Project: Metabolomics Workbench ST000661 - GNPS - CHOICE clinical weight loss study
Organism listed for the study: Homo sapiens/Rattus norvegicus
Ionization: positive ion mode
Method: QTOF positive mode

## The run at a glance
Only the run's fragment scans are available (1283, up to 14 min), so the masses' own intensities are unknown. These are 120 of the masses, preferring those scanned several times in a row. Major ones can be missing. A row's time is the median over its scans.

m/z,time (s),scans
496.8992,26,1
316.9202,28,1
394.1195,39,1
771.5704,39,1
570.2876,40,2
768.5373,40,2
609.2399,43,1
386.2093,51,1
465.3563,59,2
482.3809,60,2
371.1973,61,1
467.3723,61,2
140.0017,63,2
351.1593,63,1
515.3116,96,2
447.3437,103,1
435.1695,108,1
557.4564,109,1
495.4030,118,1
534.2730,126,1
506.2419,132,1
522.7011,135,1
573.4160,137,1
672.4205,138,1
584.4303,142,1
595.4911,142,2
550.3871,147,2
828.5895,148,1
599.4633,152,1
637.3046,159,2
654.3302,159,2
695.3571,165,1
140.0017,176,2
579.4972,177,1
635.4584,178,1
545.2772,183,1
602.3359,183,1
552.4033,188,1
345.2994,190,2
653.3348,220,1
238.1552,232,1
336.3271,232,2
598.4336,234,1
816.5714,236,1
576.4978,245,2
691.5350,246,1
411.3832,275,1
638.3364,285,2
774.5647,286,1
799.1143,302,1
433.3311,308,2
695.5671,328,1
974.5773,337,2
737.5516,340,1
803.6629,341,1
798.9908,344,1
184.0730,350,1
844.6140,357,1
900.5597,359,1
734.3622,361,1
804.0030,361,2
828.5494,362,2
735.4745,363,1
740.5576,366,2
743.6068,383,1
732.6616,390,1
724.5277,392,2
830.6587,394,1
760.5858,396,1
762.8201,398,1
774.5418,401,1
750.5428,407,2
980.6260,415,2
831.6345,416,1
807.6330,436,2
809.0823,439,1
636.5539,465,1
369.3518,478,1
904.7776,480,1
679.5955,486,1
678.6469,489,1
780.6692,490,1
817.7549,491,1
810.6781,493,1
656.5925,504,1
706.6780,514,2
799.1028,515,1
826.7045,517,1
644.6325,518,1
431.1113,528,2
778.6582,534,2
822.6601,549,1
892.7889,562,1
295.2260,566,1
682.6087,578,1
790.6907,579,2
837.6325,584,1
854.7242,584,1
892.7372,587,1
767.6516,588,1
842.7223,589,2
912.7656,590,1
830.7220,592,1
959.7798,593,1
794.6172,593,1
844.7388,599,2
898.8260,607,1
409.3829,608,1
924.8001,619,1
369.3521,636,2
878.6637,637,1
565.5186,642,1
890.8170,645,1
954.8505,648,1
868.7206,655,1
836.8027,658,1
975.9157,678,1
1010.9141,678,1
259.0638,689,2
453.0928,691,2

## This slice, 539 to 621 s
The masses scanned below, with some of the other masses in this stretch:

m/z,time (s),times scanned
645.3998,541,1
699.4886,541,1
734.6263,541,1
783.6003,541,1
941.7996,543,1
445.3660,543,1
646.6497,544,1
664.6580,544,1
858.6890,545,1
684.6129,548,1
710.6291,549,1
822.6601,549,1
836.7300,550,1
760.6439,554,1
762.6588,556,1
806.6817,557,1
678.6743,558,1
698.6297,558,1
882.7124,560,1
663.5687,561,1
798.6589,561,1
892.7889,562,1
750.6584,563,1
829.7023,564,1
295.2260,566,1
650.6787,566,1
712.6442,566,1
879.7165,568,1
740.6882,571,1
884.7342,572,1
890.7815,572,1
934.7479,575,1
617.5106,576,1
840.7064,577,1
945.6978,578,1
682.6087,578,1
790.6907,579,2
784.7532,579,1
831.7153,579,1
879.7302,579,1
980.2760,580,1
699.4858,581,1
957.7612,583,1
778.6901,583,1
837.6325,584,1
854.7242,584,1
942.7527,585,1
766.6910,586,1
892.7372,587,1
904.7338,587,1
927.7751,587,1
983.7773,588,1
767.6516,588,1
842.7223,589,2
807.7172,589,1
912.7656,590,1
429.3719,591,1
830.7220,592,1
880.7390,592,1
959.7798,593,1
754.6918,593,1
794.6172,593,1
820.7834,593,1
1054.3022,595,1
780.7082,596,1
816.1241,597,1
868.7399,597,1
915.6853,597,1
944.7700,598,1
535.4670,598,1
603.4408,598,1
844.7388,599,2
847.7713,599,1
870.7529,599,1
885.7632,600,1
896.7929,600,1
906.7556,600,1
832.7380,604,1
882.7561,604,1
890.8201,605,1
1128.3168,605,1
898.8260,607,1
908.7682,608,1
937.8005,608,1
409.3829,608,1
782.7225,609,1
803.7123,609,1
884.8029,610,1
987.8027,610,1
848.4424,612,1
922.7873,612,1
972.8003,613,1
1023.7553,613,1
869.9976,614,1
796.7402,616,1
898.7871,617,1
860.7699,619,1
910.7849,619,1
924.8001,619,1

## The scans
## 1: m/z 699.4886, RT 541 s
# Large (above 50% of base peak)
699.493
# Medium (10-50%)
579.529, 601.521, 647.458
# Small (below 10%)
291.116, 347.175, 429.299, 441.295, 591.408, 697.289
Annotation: Tentative composition C37H73NaO8P+. This scan alone may not settle the call. (p = 0.72).
Peak assignments: 429.299 C20H46O7P+; 601.521 C37H70NaO4+; 699.493 precursor

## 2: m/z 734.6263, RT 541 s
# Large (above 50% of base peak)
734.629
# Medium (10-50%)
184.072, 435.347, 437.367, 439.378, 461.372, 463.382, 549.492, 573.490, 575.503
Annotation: Precursor ion composition C45H84NO6+; no structure assigned.
Peak assignments: 435.347 C27H47O4+; 439.378 C27H51O4+; 463.382 C29H51O4+; 549.492 C35H65O4+; 573.490 C37H65O4+; 575.503 C37H67O4+; 734.629 precursor

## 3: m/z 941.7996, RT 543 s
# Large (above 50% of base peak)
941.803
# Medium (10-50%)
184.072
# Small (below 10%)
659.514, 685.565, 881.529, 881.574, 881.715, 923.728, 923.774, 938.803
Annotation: [M+H]+ of C55H109N2O7P; a weak lead is CCCCCCCCCCCCC=CC(OC(=O)CCCCCCCCCCCCCCC)C(COP(=O)([O-])OCC[N+](C)(C)C)NC(=O)CCCCCCCCCCCCCCCC or something close to it. (p = 0.51). Class: Sphingolipids. This scan alone may not settle the call.
Peak assignments: 184.072 C5H15NO4P+; 659.514 C36H72N2O6P+; 685.565 C39H78N2O5P+; 923.774 C55H106NO7P+•; 941.803 precursor

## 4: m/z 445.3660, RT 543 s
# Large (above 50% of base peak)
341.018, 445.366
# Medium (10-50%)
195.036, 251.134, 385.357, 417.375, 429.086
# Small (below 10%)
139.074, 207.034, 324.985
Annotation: Tentative composition C29H49O3+. This scan alone may not settle the call.

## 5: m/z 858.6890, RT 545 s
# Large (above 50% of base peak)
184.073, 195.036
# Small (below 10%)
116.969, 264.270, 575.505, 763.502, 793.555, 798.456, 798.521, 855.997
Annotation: Lipid: PC 41:1 (C49H96NO8P, [M+H]+).
Peak assignments: 184.073 C5H15NO4P+

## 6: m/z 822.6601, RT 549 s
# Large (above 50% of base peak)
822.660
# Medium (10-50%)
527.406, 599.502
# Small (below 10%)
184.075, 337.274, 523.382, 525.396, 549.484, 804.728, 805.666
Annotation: Likely formula C52H84O6 ([M+NH4]+, ion C52H88NO6+). (p = 0.83). Class: Glycerolipids.
Peak assignments: 184.075 C12H10NO+; 337.274 C21H37O3+; 523.382 C34H51O4+; 525.396 C34H53O4+; 599.502 C39H67O4+; 822.660 precursor

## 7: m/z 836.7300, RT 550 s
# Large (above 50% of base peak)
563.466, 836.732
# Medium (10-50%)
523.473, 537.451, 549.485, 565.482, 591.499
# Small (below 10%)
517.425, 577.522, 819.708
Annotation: Likely formula C51H94O7 ([M+NH4]+, ion C51H98NO7+). (p = 0.98). Class: Glycerolipids.
Peak assignments: 523.473 C33H63O4+; 537.451 C33H61O5+; 549.485 C35H65O4+; 563.466 C35H63O5+; 565.482 C35H65O5+; 577.522 C37H69O4+; 591.499 C37H67O5+; 819.708 C51H95O7+; 836.732 precursor

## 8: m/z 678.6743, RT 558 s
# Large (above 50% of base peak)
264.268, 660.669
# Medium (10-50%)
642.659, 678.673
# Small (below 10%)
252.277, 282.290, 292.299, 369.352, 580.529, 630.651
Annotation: Tentatively the lipid Cer 44:1;O2 (C44H87NO3, [M+H]+). (p = 0.66).
Peak assignments: 264.268 C18H34N+; 642.659 C44H84NO+; 660.669 C44H86NO2+; 678.673 precursor

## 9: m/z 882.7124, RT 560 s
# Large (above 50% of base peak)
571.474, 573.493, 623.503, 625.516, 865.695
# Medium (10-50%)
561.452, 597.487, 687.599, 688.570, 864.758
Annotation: Tentative composition C55H96NO7+. This scan alone may not settle the call. (p = 0.73).
Peak assignments: 561.452 C35H61O5+; 571.474 C37H63O4+; 573.493 C40H63NO+•; 597.487 C39H65O4+; 623.503 C41H67O4+; 625.516 C41H69O4+; 865.695 C55H93O7+

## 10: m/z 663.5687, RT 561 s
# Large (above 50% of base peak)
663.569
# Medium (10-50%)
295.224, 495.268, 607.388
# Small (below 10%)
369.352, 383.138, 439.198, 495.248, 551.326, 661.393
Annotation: Tentative composition C45H75O3+. The call may need more than this one scan.

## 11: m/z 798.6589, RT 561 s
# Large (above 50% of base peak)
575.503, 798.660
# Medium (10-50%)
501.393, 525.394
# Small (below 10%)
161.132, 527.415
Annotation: Tentative composition C50H88NO6+.
Peak assignments: 161.132 C12H17+; 501.393 C32H53O4+; 525.394 C34H53O4+; 575.503 C37H67O4+; 798.660 precursor

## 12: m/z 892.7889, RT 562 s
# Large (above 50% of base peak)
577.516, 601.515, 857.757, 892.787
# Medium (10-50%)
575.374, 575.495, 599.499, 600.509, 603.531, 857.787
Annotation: The ion is C55H106NO7+. This scan alone may not settle the call.

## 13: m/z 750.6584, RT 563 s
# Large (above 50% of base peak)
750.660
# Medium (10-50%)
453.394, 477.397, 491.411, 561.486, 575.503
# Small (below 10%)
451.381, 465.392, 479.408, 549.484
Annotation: The ion is C46H88NO6+. (p = 0.99). Class: Glycerolipids.
Peak assignments: 451.381 C28H51O4+; 453.394 C28H53O4+; 465.392 C29H53O4+; 477.397 C30H53O4+; 479.408 C30H55O4+; 491.411 C31H55O4+; 561.486 C36H65O4+; 575.503 C37H67O4+; 750.660 precursor

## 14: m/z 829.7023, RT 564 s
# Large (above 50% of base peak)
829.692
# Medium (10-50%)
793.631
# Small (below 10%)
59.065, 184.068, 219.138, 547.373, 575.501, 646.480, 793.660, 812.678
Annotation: Tentative composition C51H93N2O6+. Another ion of the same compound would help confirm this.

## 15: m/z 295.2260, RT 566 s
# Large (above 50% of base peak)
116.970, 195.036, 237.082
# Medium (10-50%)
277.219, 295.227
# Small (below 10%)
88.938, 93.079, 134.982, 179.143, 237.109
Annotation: Tentative composition C18H31O3+. The call may need more than this one scan. Much of the strong signal is not assigned to this ion.

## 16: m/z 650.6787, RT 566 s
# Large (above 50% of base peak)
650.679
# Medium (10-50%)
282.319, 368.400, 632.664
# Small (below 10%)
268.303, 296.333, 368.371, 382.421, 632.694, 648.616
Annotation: The ion is C43H88NO2+. This scan alone may not settle the call.

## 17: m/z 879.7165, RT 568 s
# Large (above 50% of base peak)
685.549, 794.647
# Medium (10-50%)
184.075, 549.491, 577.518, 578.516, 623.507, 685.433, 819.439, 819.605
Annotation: Tentative composition C55H95N2O6+. Another ion of the same compound would help confirm this. (p = 0.63).
Peak assignments: 184.075 C12H10NO+; 578.516 C36H68NO4+; 623.507 C41H67O4+; 685.549 C42H73N2O5+; 794.647 C54H84NO3+

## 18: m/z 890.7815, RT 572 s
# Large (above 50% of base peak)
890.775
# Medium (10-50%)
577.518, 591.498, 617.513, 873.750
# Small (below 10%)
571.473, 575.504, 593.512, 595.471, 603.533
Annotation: Tentative: TG 52:3;O (C55H100O7, [M+NH4]+). Class: triacylglycerol.
Peak assignments: 577.518 C37H69O4+; 591.498 C37H67O5+; 593.512 C37H69O5+; 603.533 C39H71O4+; 617.513 C39H69O5+; 890.775 precursor

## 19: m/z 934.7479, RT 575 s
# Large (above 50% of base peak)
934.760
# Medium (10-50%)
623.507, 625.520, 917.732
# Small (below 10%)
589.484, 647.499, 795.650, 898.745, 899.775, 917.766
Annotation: Likely formula C59H96O7 ([M+NH4]+, ion C59H100NO7+). (p = 0.84). Class: Glycerolipids.
Peak assignments: 589.484 C37H65O5+; 623.507 C41H67O4+; 625.520 C41H69O4+; 795.650 C51H87O6+; 934.760 precursor

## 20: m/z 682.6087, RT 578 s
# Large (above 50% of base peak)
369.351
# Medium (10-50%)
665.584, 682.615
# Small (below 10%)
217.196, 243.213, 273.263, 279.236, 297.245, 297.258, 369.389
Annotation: [M+NH4]+ of CE 18:2;O, C45H76O3. (p = 0.98).
Peak assignments: 297.258 C22H33+; 369.351 C27H45+; 665.584 C45H77O3+; 682.615 precursor

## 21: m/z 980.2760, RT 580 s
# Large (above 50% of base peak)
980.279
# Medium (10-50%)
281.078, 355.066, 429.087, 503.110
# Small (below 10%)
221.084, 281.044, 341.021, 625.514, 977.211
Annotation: Reads as siloxane background ion. This scan alone may not settle the call. (p = 0.93)

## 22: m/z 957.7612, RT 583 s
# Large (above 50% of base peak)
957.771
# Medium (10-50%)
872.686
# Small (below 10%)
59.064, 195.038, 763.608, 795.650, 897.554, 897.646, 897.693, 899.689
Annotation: Tentative composition C61H101N2O6+. Another ion of the same compound would help confirm this. (p = 0.55).
Peak assignments: 897.693 C59H93O6+; 899.689 C57H91N2O6+; 957.771 precursor

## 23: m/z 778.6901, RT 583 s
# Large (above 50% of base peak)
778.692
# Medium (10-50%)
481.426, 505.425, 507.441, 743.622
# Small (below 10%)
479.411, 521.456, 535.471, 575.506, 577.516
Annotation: The ion is C48H92NO6+. (p = 1.00). Class: Glycerolipids.
Peak assignments: 479.411 C30H55O4+; 481.426 C30H57O4+; 505.425 C32H57O4+; 507.441 C32H59O4+; 521.456 C33H61O4+; 535.471 C34H63O4+; 575.506 C37H67O4+; 577.516 C37H69O4+; 778.692 precursor

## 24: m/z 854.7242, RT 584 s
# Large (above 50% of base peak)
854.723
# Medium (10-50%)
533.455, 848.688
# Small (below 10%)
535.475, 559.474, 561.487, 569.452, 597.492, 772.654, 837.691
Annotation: The ion is C54H96NO6+. (p = 0.91). Class: Glycerolipids.
Peak assignments: 533.455 C34H61O4+; 535.475 C34H63O4+; 559.474 C36H63O4+; 561.487 C36H65O4+; 597.492 C39H65O4+; 772.654 C49H88O6+•; 854.723 precursor

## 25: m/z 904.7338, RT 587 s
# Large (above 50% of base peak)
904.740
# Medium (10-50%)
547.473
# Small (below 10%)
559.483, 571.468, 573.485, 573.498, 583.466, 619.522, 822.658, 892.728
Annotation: Tentative composition C58H98NO6+. (p = 0.59).
Peak assignments: 547.473 C35H63O4+; 573.485 C37H65O4+; 619.522 C38H69NO5+•; 822.658 C52H88NO6+; 904.740 precursor

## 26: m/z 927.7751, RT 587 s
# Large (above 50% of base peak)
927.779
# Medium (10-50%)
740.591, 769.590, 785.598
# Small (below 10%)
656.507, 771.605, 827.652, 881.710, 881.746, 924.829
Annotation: The ion is C57H103N2O7+. Another ion of the same compound would help confirm this. (p = 0.95).
Peak assignments: 740.591 C47H80O6+•; 769.590 C47H79NO7+•; 771.605 C47H81NO7+•; 827.652 C50H87N2O7+; 881.710 C55H95NO7+•; 881.746 C56H99NO6+•; 927.779 precursor

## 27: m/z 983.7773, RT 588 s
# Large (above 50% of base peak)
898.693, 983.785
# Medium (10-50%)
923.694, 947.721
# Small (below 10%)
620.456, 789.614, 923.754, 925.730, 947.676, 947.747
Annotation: Tentative composition C63H103N2O6+. Another ion of the same compound would help confirm this. (p = 0.77).
Peak assignments: 789.614 C50H81N2O5+; 898.693 C58H92NO6+; 923.754 C62H99O5+; 925.730 C61H97O6+; 983.785 precursor

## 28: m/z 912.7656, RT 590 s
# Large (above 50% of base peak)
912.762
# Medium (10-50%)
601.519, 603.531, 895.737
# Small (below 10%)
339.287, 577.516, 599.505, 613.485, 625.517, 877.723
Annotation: The ion is C57H102NO7+. (p = 0.99). Class: Glycerolipids.
Peak assignments: 599.505 C39H67O4+; 601.519 C39H69O4+; 613.485 C39H65O5+; 625.517 C41H69O4+; 895.737 C57H99O7+; 912.762 precursor

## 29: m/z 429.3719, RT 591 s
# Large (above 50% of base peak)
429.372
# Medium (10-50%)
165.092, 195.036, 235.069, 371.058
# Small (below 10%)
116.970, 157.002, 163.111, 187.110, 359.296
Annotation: The ion is C29H49O2+. This scan alone may not settle the call.

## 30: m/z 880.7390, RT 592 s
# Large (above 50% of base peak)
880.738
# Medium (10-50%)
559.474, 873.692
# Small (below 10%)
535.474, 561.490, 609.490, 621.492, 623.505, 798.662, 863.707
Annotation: The ion is C56H98NO6+. (p = 0.97). Class: Glycerolipids.
Peak assignments: 535.474 C34H63O4+; 559.474 C36H63O4+; 561.490 C36H65O4+; 609.490 C40H65O4+; 621.492 C41H65O4+; 623.505 C41H67O4+; 798.662 C50H88NO6+; 880.738 precursor

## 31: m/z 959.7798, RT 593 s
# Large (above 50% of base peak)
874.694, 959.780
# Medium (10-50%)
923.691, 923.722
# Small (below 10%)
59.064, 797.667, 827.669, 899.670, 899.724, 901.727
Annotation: Tentative composition C61H103N2O6+. Another ion of the same compound would help confirm this. (p = 0.69).
Peak assignments: 797.667 C51H89O6+; 874.694 C56H92NO6+; 899.724 C58H95N2O5+; 901.727 C59H97O6+; 959.780 precursor

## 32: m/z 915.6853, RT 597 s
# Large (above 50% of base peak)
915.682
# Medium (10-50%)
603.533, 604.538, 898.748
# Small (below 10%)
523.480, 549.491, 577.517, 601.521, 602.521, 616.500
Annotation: Reads as siloxane background ion. This scan alone may not settle the call. (p = 0.92)

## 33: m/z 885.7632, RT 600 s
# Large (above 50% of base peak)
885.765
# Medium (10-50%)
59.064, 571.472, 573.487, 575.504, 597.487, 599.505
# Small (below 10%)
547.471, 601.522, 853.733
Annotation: The ion is C55H101N2O6+. Another ion of the same compound would help confirm this. (p = 0.91).
Peak assignments: 599.505 C39H67O4+; 601.522 C39H69O4+; 885.765 precursor

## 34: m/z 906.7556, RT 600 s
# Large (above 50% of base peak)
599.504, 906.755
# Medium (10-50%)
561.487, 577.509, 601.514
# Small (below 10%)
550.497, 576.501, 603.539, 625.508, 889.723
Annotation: Tentative composition C58H100NO6+.
Peak assignments: 550.497 C38H64NO+; 561.487 C36H65O4+; 576.501 C36H66NO4+; 577.509 C36H67NO4+•; 599.504 C39H67O4+; 625.508 C40H67NO4+•; 906.755 precursor

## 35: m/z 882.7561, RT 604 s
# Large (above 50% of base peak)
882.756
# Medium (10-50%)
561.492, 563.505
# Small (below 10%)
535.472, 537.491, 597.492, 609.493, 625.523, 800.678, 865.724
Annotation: The ion is C56H100NO6+. (p = 0.97). Class: Glycerolipids.
Peak assignments: 535.472 C34H63O4+; 563.505 C36H67O4+; 597.492 C39H65O4+; 609.493 C40H65O4+; 625.523 C41H69O4+; 800.678 C50H90NO6+; 865.724 C56H97O6+; 882.756 precursor

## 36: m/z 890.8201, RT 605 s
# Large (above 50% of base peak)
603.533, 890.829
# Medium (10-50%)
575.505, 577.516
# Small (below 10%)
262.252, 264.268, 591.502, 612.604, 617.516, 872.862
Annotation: Tentative composition C56H108NO6+.
Peak assignments: 262.252 C18H32N+; 264.268 C18H34N+; 575.505 C37H67O4+; 577.516 C37H69O4+; 591.502 C37H67O5+; 603.533 C39H71O4+; 890.829 precursor

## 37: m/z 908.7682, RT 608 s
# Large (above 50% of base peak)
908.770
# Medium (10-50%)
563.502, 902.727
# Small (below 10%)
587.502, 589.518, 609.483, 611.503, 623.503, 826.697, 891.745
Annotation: The ion is C58H102NO6+. (p = 0.98). Class: Glycerolipids.
Peak assignments: 563.502 C36H67O4+; 587.502 C38H67O4+; 589.518 C38H69O4+; 611.503 C40H67O4+; 623.503 C41H67O4+; 826.697 C52H92NO6+; 891.745 C58H99O6+; 908.770 precursor

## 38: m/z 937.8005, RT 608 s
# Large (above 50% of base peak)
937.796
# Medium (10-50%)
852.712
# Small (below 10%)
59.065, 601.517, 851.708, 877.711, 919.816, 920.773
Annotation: Tentative composition C59H110KO5+. Another ion of the same compound would help confirm this.

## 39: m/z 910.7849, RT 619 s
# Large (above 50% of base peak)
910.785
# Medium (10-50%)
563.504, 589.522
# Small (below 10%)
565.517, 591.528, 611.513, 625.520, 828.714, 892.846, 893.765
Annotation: The ion is C58H104NO6+. (p = 0.98). Class: Glycerolipids.
Peak assignments: 563.504 C36H67O4+; 565.517 C36H69O4+; 589.522 C38H69O4+; 625.520 C41H69O4+; 828.714 C52H94NO6+; 893.765 C58H101O6+; 910.785 precursor

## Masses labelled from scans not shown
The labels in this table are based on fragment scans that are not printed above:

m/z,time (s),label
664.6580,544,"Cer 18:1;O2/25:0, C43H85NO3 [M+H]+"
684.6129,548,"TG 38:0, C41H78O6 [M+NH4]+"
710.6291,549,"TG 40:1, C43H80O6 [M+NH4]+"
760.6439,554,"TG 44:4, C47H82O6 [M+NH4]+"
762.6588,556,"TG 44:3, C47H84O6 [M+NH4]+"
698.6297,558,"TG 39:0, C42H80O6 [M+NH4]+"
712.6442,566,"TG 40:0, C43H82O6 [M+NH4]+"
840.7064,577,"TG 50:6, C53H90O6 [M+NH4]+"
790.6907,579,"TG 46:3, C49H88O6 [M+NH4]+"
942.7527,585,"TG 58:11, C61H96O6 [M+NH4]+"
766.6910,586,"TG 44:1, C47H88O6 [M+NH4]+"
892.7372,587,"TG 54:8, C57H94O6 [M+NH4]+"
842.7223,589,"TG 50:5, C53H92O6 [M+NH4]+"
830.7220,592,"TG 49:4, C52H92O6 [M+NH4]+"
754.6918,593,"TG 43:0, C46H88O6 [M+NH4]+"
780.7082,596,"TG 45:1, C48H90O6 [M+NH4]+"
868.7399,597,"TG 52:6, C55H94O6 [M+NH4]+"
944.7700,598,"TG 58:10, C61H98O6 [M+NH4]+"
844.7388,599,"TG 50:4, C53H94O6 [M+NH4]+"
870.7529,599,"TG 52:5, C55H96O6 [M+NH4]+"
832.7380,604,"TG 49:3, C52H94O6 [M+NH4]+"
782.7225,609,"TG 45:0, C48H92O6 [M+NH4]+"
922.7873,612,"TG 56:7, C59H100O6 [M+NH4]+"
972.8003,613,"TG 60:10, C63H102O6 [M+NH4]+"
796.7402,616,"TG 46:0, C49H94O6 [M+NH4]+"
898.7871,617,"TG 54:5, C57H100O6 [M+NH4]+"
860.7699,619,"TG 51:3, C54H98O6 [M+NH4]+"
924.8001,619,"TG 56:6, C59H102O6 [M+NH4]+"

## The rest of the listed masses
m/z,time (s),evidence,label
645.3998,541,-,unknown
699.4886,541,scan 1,tentatively C37H73NaO8P+
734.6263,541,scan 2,C45H84NO6+
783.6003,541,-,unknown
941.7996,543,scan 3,"tentatively CCCCCCCCCCCCC=CC(OC(=O)CCCCCCCCCCCCCCC)C(COP(=O)([O-])OCC[N+](C)(C)C)NC(=O)CCCCCCCCCCCCCCCC or an isomer, C55H109N2O7P [M+H]+"
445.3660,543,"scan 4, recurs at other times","tentatively C29H49O3+ (perhaps background, or a peak's tail)"
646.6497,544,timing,probably [M+H-H2O]+ of the molecule that gives 664.6580 (Cer 18:1;O2/25:0)
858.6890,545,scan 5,"PC 41:1, C49H96NO8P [M+H]+"
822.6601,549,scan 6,probably C52H84O6 [M+NH4]+
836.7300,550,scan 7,probably C51H94O7 [M+NH4]+
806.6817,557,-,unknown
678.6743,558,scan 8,"tentatively Cer 44:1;O2, C44H87NO3 [M+H]+"
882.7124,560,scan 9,tentatively C55H96NO7+
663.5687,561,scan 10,tentatively C45H75O3+
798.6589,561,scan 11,tentatively C50H88NO6+
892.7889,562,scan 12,probably C55H106NO7+
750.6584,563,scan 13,C46H88NO6+
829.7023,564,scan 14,tentatively C51H93N2O6+
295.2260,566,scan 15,tentatively C18H31O3+ (the spectrum may be mixed)
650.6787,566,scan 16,probably C43H88NO2+
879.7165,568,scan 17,tentatively C55H95N2O6+
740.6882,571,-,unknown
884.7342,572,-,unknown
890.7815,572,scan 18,"tentatively TG 52:3;O or an isomer, C55H100O7 [M+NH4]+"
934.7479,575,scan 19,probably C59H96O7 [M+NH4]+
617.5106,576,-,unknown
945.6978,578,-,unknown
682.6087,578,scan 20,"CE 18:2;O, C45H76O3 [M+NH4]+"
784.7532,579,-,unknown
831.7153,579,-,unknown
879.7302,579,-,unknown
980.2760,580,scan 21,probably a siloxane background ion
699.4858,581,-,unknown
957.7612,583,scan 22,tentatively C61H101N2O6+
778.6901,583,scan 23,C48H92NO6+
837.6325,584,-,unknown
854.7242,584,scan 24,C54H96NO6+
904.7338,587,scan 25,tentatively C58H98NO6+
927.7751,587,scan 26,probably C57H103N2O7+
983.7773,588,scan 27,tentatively C63H103N2O6+
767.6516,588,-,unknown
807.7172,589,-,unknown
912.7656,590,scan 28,C57H102NO7+
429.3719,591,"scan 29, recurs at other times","probably C29H49O2+ (perhaps background, or a peak's tail)"
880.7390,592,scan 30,C56H98NO6+
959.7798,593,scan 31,tentatively C61H103N2O6+
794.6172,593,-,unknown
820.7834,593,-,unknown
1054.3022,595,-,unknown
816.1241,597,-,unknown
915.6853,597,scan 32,probably a siloxane background ion
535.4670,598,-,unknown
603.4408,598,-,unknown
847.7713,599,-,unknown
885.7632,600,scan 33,probably C55H101N2O6+
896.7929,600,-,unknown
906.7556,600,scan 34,tentatively C58H100NO6+
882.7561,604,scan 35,C56H100NO6+
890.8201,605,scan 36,tentatively C56H108NO6+
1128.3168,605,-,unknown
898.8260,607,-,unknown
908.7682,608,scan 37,C58H102NO6+
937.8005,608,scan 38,tentatively C59H110KO5+
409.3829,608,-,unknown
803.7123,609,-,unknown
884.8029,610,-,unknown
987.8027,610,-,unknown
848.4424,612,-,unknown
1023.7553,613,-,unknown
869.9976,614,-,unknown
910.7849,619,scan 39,C58H104NO6+

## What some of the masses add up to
- At 544 s, 2 masses probably come from one molecule, Cer 18:1;O2/25:0 (C43H85NO3): 664.6580 [M+H]+ and 646.6497 [M+H-H2O]+.